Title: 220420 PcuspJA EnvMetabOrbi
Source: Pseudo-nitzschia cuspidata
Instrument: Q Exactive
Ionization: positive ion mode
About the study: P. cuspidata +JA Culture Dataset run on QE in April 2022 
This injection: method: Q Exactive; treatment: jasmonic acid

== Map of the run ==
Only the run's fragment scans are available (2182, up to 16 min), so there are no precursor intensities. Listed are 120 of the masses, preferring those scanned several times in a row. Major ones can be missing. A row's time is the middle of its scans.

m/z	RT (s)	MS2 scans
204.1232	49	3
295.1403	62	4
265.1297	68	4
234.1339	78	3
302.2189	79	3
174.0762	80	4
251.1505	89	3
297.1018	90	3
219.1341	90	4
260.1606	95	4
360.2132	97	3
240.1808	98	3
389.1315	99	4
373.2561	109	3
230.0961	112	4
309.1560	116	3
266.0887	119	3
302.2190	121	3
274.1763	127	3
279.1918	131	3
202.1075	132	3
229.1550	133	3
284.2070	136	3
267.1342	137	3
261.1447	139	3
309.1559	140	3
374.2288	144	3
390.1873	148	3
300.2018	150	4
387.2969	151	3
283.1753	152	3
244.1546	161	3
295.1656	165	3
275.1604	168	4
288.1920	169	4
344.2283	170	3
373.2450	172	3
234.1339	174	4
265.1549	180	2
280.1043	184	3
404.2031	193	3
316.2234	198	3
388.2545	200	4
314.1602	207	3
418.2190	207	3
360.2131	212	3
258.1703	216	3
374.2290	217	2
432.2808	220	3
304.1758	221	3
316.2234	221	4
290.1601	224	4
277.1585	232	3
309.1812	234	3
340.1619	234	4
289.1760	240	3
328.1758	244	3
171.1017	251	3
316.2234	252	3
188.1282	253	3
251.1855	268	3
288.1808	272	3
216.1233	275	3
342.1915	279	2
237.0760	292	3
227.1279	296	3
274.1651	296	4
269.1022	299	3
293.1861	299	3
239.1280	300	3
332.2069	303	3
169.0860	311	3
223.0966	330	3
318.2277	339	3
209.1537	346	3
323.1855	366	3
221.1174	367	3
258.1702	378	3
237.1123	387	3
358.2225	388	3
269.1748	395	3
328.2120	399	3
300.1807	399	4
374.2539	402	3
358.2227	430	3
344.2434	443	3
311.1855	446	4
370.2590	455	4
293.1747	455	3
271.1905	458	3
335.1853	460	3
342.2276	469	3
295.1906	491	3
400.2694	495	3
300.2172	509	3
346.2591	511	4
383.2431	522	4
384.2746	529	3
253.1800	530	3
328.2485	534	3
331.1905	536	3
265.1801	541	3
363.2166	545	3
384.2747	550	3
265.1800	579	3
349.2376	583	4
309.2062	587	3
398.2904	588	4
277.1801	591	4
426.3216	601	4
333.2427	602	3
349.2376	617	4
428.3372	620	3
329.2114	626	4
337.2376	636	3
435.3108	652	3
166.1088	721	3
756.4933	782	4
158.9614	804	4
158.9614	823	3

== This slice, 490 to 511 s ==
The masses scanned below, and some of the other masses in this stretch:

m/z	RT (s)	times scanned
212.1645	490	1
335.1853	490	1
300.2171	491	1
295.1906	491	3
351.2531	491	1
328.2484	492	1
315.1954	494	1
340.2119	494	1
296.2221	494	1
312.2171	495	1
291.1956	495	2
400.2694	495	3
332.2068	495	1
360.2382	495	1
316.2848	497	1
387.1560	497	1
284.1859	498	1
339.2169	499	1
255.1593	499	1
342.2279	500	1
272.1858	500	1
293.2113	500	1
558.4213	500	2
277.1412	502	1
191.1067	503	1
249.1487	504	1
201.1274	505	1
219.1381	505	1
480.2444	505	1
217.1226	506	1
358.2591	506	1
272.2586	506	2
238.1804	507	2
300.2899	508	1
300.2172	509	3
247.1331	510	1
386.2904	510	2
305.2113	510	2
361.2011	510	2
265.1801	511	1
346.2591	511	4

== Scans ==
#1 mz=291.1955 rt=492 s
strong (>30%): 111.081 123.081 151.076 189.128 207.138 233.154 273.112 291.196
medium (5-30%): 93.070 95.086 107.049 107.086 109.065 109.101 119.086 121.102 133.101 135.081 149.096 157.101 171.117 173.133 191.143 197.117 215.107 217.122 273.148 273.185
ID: Ion formula C18H27O3+; adduct and structure open. (p = 0.99).
Fragment ions:
291.196 precursor
273.185 C18H25O2+
233.154 C15H21O2+
217.122 C14H17O2+
207.138 C13H19O2+
197.117 C11H17O3+
191.143 C13H19O+
189.128 C13H17O+
173.133 C13H17+
171.117 C13H15+
157.101 C12H13+
151.076 C9H11O2+
149.096 C10H13O+
135.081 C9H11O+
119.086 C9H11+
111.081 C7H11O+
109.101 C8H13+
109.065 C7H9O+
107.086 C8H11+
107.049 C7H7O+
95.086 C7H11+
93.070 C7H9+

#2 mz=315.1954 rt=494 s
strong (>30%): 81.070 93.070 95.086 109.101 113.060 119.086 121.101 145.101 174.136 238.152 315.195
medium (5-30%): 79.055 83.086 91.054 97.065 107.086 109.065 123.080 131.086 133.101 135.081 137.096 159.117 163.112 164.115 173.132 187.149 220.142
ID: Ion formula C20H27O3+; adduct and structure open. (p = 1.00).
Fragment ions:
315.195 precursor
187.149 C14H19+
173.132 C13H17+
163.112 C11H15O+
159.117 C12H15+
145.101 C11H13+
135.081 C9H11O+
131.086 C10H11+
119.086 C9H11+
113.060 C6H9O2+
109.101 C8H13+
109.065 C7H9O+
107.086 C8H11+
97.065 C6H9O+
95.086 C7H11+
93.070 C7H9+
91.054 C7H7+
83.086 C6H11+
81.070 C6H9+
79.055 C6H7+
Possible structures for C20H26O3 [M+H]+ (probability):
12% 4-Oxoretinoic acid, CC(C=CC1=C(C)C(=O)CCC1(C)C)=CC=CC(C)=CC(=O)O
88% not listed

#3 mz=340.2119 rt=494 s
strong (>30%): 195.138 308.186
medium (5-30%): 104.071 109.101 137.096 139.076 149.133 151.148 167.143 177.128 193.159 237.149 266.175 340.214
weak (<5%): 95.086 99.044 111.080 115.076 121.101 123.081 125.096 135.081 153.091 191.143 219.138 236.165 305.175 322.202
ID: Ion formula C18H30NO5+; adduct and structure open. (p = 1.00).
Fragment ions:
340.214 precursor
308.186 C17H26NO4+
266.175 C15H24NO3+
237.149 C14H21O3+
195.138 C12H19O2+
193.159 C13H21O+
177.128 C12H17O+
167.143 C11H19O+
151.148 C11H19+
149.133 C11H17+
139.076 C8H11O2+
125.096 C8H13O+
109.101 C8H13+
104.071 C4H10NO2+

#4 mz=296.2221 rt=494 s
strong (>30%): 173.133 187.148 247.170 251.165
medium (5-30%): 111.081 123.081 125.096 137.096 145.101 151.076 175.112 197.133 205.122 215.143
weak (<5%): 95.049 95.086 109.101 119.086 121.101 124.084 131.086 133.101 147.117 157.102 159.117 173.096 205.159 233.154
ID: Likely formula C17H26O3 ([M+NH4]+, ion C17H30NO3+). (p = 0.96).
Fragment ions:
251.165 C15H23O3+
247.170 C16H23O2+
233.154 C15H21O2+
215.143 C15H19O+
205.159 C14H21O+
197.133 C15H17+
187.148 C14H19+
151.076 C9H11O2+
147.117 C11H15+
145.101 C11H13+
125.096 C8H13O+
119.086 C9H11+
111.081 C7H11O+
95.049 C6H7O+

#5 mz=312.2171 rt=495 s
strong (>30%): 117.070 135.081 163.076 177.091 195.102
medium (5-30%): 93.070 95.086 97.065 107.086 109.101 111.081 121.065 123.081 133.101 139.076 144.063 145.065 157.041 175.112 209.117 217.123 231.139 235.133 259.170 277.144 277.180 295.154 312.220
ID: Best ion formula, uncertain: C17H30NO4+. (p = 0.85).
Fragment ions:
312.220 precursor
277.180 C17H25O3+
259.170 C17H23O2+
235.133 C14H19O3+
231.139 C15H19O2+
217.123 C14H17O2+
209.117 C12H17O3+
195.102 C11H15O3+
163.076 C10H11O2+
139.076 C8H11O2+
135.081 C9H11O+
121.065 C8H9O+
117.070 C9H9+
111.081 C7H11O+
109.101 C8H13+
107.086 C8H11+
97.065 C6H9O+
95.086 C7H11+
93.070 C7H9+

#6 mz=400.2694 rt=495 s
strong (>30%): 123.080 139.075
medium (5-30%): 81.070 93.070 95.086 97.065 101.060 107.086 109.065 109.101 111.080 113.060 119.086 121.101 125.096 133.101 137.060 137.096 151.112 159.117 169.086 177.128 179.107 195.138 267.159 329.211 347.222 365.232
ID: Likely formula C21H34O6 ([M+NH4]+, ion C21H38NO6+). (p = 0.96).
Fragment ions:
365.232 C21H33O5+
347.222 C21H31O4+
329.211 C21H29O3+
267.159 C15H23O4+
195.138 C12H19O2+
179.107 C11H15O2+
177.128 C12H17O+
169.086 C9H13O3+
159.117 C12H15+
151.112 C10H15O+
139.075 C8H11O2+
137.060 C8H9O2+
125.096 C8H13O+
119.086 C9H11+
113.060 C6H9O2+
111.080 C7H11O+
109.101 C8H13+
109.065 C7H9O+
107.086 C8H11+
101.060 C5H9O2+
97.065 C6H9O+
95.086 C7H11+
93.070 C7H9+
81.070 C6H9+

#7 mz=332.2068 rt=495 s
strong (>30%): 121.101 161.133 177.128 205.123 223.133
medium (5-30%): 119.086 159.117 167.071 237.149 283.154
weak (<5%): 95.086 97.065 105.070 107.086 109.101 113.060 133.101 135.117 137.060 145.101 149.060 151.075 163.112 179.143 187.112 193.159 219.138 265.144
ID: Likely formula C16H26O6 ([M+NH4]+, ion C16H30NO6+). (p = 0.99).
Fragment ions:
283.154 C15H23O5+
237.149 C14H21O3+
223.133 C13H19O3+
205.123 C13H17O2+
187.112 C13H15O+
177.128 C12H17O+
167.071 C9H11O3+
161.133 C12H17+
159.117 C12H15+
137.060 C8H9O2+
119.086 C9H11+

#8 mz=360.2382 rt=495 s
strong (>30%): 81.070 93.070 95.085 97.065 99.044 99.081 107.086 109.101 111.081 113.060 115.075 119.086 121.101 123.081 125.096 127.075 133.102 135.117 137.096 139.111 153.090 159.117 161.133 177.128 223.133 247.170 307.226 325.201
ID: Best ion formula, uncertain: C18H34NO6+. (p = 0.54).
Fragment ions:
325.201 C18H29O5+
247.170 C16H23O2+
177.128 C12H17O+
161.133 C12H17+
159.117 C12H15+
153.090 C9H13O2+
139.111 C9H15O+
135.117 C10H15+
127.075 C7H11O2+
125.096 C8H13O+
119.086 C9H11+
115.075 C6H11O2+
113.060 C6H9O2+
111.081 C7H11O+
109.101 C8H13+
107.086 C8H11+
99.081 C6H11O+
99.044 C5H7O2+
97.065 C6H9O+
95.085 C7H11+
93.070 C7H9+
81.070 C6H9+

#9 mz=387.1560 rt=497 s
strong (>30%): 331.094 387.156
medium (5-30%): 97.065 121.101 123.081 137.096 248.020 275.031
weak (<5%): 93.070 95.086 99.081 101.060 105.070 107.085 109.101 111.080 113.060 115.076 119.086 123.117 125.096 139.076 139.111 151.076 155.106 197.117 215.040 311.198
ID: Losses from the precursor: C4H8 to 331.094. Low-mass fragments fit 155.106 C9H15O2+, 151.076 C9H11O2+, 139.111 C9H15O+, 139.076 C8H11O2+, 125.096 C8H13O+, 123.117 C9H15+, 119.086 C9H11+, 115.076 C6H11O2+, 113.060 C6H9O2+, 111.080 C7H11O+, 109.101 C8H13+, 107.085 C8H11+, 105.070 C8H9+, 101.060 C5H9O2+, 99.081 C6H11O+, 97.065 C6H9O+, 95.086 C7H11+, 93.070 C7H9+.

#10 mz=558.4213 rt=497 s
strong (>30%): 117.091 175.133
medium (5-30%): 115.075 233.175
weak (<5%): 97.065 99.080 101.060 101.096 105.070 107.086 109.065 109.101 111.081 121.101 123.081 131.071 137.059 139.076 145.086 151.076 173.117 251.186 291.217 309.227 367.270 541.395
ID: [M+NH4]+ of C27H56O10; best candidate, uncertain: PPG (9), CC(O)COC(C)COC(C)COC(C)COC(C)COC(C)COC(C)COC(C)COC(C)CO. (p = 0.67). Likely class: Organooxygen compounds.
Fragment ions:
233.175 C12H25O4+
175.133 C9H19O3+
117.091 C6H13O2+
115.075 C6H11O2+
99.080 C6H11O+
Possible structures for C27H56O10 [M+NH4]+ (probability):
67% PPG (9), CC(O)COC(C)COC(C)COC(C)COC(C)COC(C)COC(C)COC(C)COC(C)CO
33% not listed

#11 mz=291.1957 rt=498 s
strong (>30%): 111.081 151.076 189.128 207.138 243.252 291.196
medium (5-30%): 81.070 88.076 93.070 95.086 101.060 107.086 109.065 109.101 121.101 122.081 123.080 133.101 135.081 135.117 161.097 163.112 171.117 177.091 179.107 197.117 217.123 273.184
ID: Likely formula C18H26O3 ([M+H]+, ion C18H27O3+). (p = 0.72).
Fragment ions:
291.196 precursor
217.123 C14H17O2+
207.138 C13H19O2+
197.117 C11H17O3+
189.128 C13H17O+
179.107 C11H15O2+
177.091 C11H13O2+
171.117 C13H15+
163.112 C11H15O+
161.097 C11H13O+
151.076 C9H11O2+
135.117 C10H15+
135.081 C9H11O+
111.081 C7H11O+
109.101 C8H13+
109.065 C7H9O+
107.086 C8H11+
101.060 C5H9O2+
95.086 C7H11+
93.070 C7H9+
81.070 C6H9+

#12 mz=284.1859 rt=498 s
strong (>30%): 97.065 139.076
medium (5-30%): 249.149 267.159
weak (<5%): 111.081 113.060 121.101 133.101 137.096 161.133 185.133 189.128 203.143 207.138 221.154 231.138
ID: Ion formula C15H26NO4+; adduct and structure open. (p = 1.00).
Fragment ions:
267.159 C15H23O4+
249.149 C15H21O3+
207.138 C13H19O2+
139.076 C8H11O2+
97.065 C6H9O+

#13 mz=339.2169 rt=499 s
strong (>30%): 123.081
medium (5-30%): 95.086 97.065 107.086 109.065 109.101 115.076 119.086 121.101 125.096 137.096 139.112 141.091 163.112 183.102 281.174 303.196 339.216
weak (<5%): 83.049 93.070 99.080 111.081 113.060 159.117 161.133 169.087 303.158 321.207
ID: Ion formula C19H31O5+; adduct and structure open. (p = 1.00).
Fragment ions:
339.216 precursor
321.207 C19H29O4+
303.196 C19H27O3+
281.174 C16H25O4+
183.102 C10H15O3+
163.112 C11H15O+
161.133 C12H17+
159.117 C12H15+
141.091 C8H13O2+
139.112 C9H15O+
125.096 C8H13O+
119.086 C9H11+
115.076 C6H11O2+
113.060 C6H9O2+
111.081 C7H11O+
109.101 C8H13+
109.065 C7H9O+
107.086 C8H11+
99.080 C6H11O+
97.065 C6H9O+
95.086 C7H11+
93.070 C7H9+
83.049 C5H7O+

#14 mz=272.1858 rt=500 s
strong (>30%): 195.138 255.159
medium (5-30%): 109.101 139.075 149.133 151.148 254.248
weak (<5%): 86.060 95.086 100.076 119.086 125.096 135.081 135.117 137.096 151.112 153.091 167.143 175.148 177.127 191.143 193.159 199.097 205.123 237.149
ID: Ion formula C14H26NO4+; adduct and structure open. (p = 1.00).
Fragment ions:
255.159 C14H23O4+
195.138 C12H19O2+
167.143 C11H19O+
151.148 C11H19+
149.133 C11H17+
139.075 C8H11O2+
109.101 C8H13+

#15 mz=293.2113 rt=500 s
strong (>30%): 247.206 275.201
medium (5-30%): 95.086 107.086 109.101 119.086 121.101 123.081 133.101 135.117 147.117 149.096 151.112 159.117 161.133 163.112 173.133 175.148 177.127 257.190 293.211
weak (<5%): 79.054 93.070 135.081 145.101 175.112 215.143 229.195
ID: Ion formula C18H29O3+; adduct and structure open. (p = 1.00).
Fragment ions:
293.211 precursor
275.201 C18H27O2+
257.190 C18H25O+
247.206 C17H27O+
229.195 C17H25+
215.143 C15H19O+
177.127 C12H17O+
175.148 C13H19+
175.112 C12H15O+
173.133 C13H17+
163.112 C11H15O+
161.133 C12H17+
159.117 C12H15+
151.112 C10H15O+
149.096 C10H13O+
147.117 C11H15+
145.101 C11H13+
135.117 C10H15+
135.081 C9H11O+
119.086 C9H11+
109.101 C8H13+
107.086 C8H11+
95.086 C7H11+
93.070 C7H9+
79.054 C6H7+

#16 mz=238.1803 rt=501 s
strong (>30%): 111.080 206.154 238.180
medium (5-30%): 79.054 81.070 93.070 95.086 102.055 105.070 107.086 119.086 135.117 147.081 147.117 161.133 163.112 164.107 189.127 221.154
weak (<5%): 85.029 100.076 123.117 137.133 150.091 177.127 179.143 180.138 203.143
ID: Ion formula C14H24NO2+; adduct and structure open. (p = 0.95).
Fragment ions:
238.180 precursor
221.154 C14H21O2+
206.154 C13H20NO+
203.143 C14H19O+
189.127 C13H17O+
180.138 C11H18NO+
179.143 C12H19O+
177.127 C12H17O+
164.107 C10H14NO+
163.112 C11H15O+
161.133 C12H17+
150.091 C9H12NO+
147.117 C11H15+
137.133 C10H17+
135.117 C10H15+
123.117 C9H15+
119.086 C9H11+
111.080 C7H11O+
107.086 C8H11+
105.070 C8H9+
102.055 C4H8NO2+
100.076 C5H10NO+
95.086 C7H11+
93.070 C7H9+
85.029 C4H5O2+
81.070 C6H9+
79.054 C6H7+

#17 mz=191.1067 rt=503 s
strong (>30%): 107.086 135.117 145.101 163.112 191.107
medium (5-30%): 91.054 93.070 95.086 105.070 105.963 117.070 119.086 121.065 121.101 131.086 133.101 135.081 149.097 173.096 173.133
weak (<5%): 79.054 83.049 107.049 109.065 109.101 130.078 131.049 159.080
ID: Ion formula C12H15O2+; adduct and structure open. (p = 1.00).
Fragment ions:
191.107 precursor
173.096 C12H13O+
163.112 C11H15O+
159.080 C11H11O+
149.097 C10H13O+
145.101 C11H13+
135.117 C10H15+
135.081 C9H11O+
131.086 C10H11+
121.065 C8H9O+
119.086 C9H11+
117.070 C9H9+
107.086 C8H11+
107.049 C7H7O+
105.070 C8H9+
95.086 C7H11+
93.070 C7H9+
91.054 C7H7+
83.049 C5H7O+

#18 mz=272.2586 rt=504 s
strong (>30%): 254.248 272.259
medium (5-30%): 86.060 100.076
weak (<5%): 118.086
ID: Likely formula C16H33NO2 ([M+H]+, ion C16H34NO2+). (p = 0.81).
Fragment ions:
272.259 precursor
254.248 C16H32NO+
100.076 C5H10NO+
86.060 C4H8NO+
Possible structures for C16H33NO2 [M+H]+ (probability):
11% CCCCCCCCCCCCN1CCOC(O)C1 (in silico)
89% not listed

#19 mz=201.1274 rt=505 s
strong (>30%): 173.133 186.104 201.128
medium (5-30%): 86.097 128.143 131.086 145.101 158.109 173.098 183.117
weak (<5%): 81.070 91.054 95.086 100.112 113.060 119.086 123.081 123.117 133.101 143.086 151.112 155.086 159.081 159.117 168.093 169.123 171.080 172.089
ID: Ion formula C14H17O+; adduct and structure open. (p = 0.99).
Fragment ions:
201.128 precursor
186.104 C13H14O+•
183.117 C14H15+
173.133 C13H17+
159.117 C12H15+
158.109 C12H14+•
145.101 C11H13+
143.086 C11H11+
131.086 C10H11+

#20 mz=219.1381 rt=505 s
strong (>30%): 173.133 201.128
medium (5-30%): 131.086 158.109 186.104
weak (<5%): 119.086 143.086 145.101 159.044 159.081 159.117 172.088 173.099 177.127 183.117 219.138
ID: Putatively Pterosin B (C14H18O2, [M+H]+): Cc1cc2c(c(C)c1CCO)C(=O)C(C)C2.
Fragment ions:
219.138 precursor
201.128 C14H17O+
186.104 C13H14O+•
183.117 C14H15+
173.133 C13H17+
145.101 C11H13+

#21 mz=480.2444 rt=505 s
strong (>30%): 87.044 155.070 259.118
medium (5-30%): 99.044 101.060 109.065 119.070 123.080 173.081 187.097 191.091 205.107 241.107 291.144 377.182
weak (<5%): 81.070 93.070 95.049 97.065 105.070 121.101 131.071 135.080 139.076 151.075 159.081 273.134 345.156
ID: Likely formula C21H34O11 ([M+NH4]+, ion C21H38NO11+). (p = 0.97).
Fragment ions:
377.182 C17H29O9+
345.156 C16H25O8+
291.144 C13H23O7+
259.118 C12H19O6+
241.107 C12H17O5+
205.107 C9H17O5+
191.091 C8H15O5+
187.097 C9H15O4+
173.081 C8H13O4+
155.070 C8H11O3+
119.070 C5H11O3+
109.065 C7H9O+
101.060 C5H9O2+
99.044 C5H7O2+
97.065 C6H9O+
95.049 C6H7O+
87.044 C4H7O2+
Possible structures for C21H34O11 [M+NH4]+ (probability):
18% COC(=O)CC(C)OC(=O)CC(C)OC(=O)CC(C)OC(=O)CC(C)OC(=O)CC(C)O (in silico)
82% not listed

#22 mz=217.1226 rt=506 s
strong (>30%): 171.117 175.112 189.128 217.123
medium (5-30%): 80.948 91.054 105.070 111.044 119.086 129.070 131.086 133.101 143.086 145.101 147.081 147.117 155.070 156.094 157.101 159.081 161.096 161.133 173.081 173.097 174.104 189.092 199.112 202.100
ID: Ion formula C14H17O2+; adduct and structure open. (p = 1.00).
Fragment ions:
217.123 precursor
199.112 C14H15O+
189.128 C13H17O+
189.092 C12H13O2+
175.112 C12H15O+
174.104 C12H14O+•
173.097 C12H13O+
171.117 C13H15+
161.133 C12H17+
161.096 C11H13O+
159.081 C11H11O+
157.101 C12H13+
156.094 C12H12+•
147.117 C11H15+
147.081 C10H11O+
145.101 C11H13+
143.086 C11H11+
131.086 C10H11+
129.070 C10H9+
119.086 C9H11+
111.044 C6H7O2+
105.070 C8H9+
91.054 C7H7+

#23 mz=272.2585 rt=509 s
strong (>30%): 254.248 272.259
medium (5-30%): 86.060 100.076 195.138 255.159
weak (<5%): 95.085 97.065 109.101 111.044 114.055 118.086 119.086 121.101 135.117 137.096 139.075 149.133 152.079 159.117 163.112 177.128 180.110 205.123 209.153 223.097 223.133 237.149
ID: Likely formula C16H33NO2 ([M+H]+, ion C16H34NO2+). (p = 0.77).
Fragment ions:
272.259 precursor
254.248 C16H32NO+
100.076 C5H10NO+
86.060 C4H8NO+
Possible structures for C16H33NO2 [M+H]+ (probability):
11% CCCCCCCCCCCCN1CCOC(O)C1 (in silico)
89% not listed

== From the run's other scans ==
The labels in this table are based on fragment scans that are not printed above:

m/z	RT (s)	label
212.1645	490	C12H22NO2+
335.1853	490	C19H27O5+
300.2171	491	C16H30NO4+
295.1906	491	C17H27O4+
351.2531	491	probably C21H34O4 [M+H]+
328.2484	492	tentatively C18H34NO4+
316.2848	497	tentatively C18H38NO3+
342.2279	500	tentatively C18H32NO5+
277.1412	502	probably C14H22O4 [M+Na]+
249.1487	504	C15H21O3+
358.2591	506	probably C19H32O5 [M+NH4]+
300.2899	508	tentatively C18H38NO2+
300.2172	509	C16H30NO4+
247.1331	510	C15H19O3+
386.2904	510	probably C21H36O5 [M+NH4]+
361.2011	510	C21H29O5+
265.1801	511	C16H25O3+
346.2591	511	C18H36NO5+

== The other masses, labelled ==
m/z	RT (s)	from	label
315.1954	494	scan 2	C20H27O3+
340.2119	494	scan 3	C18H30NO5+
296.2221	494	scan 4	probably C17H26O3 [M+NH4]+
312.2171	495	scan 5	tentatively C17H30NO4+
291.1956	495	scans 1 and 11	probably C18H26O3 [M+H]+
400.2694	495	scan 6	probably C21H34O6 [M+NH4]+
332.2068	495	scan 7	probably C16H26O6 [M+NH4]+
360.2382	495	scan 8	tentatively C18H34NO6+
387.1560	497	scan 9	unassigned
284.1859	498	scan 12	C15H26NO4+
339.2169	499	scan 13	C19H31O5+
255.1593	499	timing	probably [M+H]+ of the molecule that gives 277.1412 (C14H22O4)
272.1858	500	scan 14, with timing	probably [M+NH4]+ of the molecule that gives 277.1412 (C14H22O4)
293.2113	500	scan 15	C18H29O3+
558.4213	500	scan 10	tentatively PPG (9), C27H56O10 [M+NH4]+, usually a lab contaminant
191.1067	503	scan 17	C12H15O2+
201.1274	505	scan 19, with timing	probably [M+H-H2O]+ of the molecule that gives 219.1381 (putatively Pterosin B)
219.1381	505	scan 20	putatively Pterosin B, C14H18O2 [M+H]+
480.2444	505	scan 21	probably C21H34O11 [M+NH4]+
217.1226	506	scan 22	C14H17O2+
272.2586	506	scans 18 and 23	probably C16H33NO2 [M+H]+
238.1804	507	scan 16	C14H24NO2+
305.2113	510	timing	probably [M+H-2H2O]+ of the molecule that gives 358.2591 (C19H32O5)

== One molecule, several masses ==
- At 502 s, 3 masses probably come from one molecule, C14H22O4: 277.1412 [M+Na]+, 255.1593 [M+H]+ and 272.1858 [M+NH4]+.
- At 505 s, 2 masses probably come from one molecule, putatively Pterosin B (C14H18O2): 219.1381 [M+H]+ and 201.1274 [M+H-H2O]+.
- At 506 s, 2 masses probably come from one molecule, C19H32O5: 358.2591 [M+NH4]+ and 305.2113 [M+H-2H2O]+.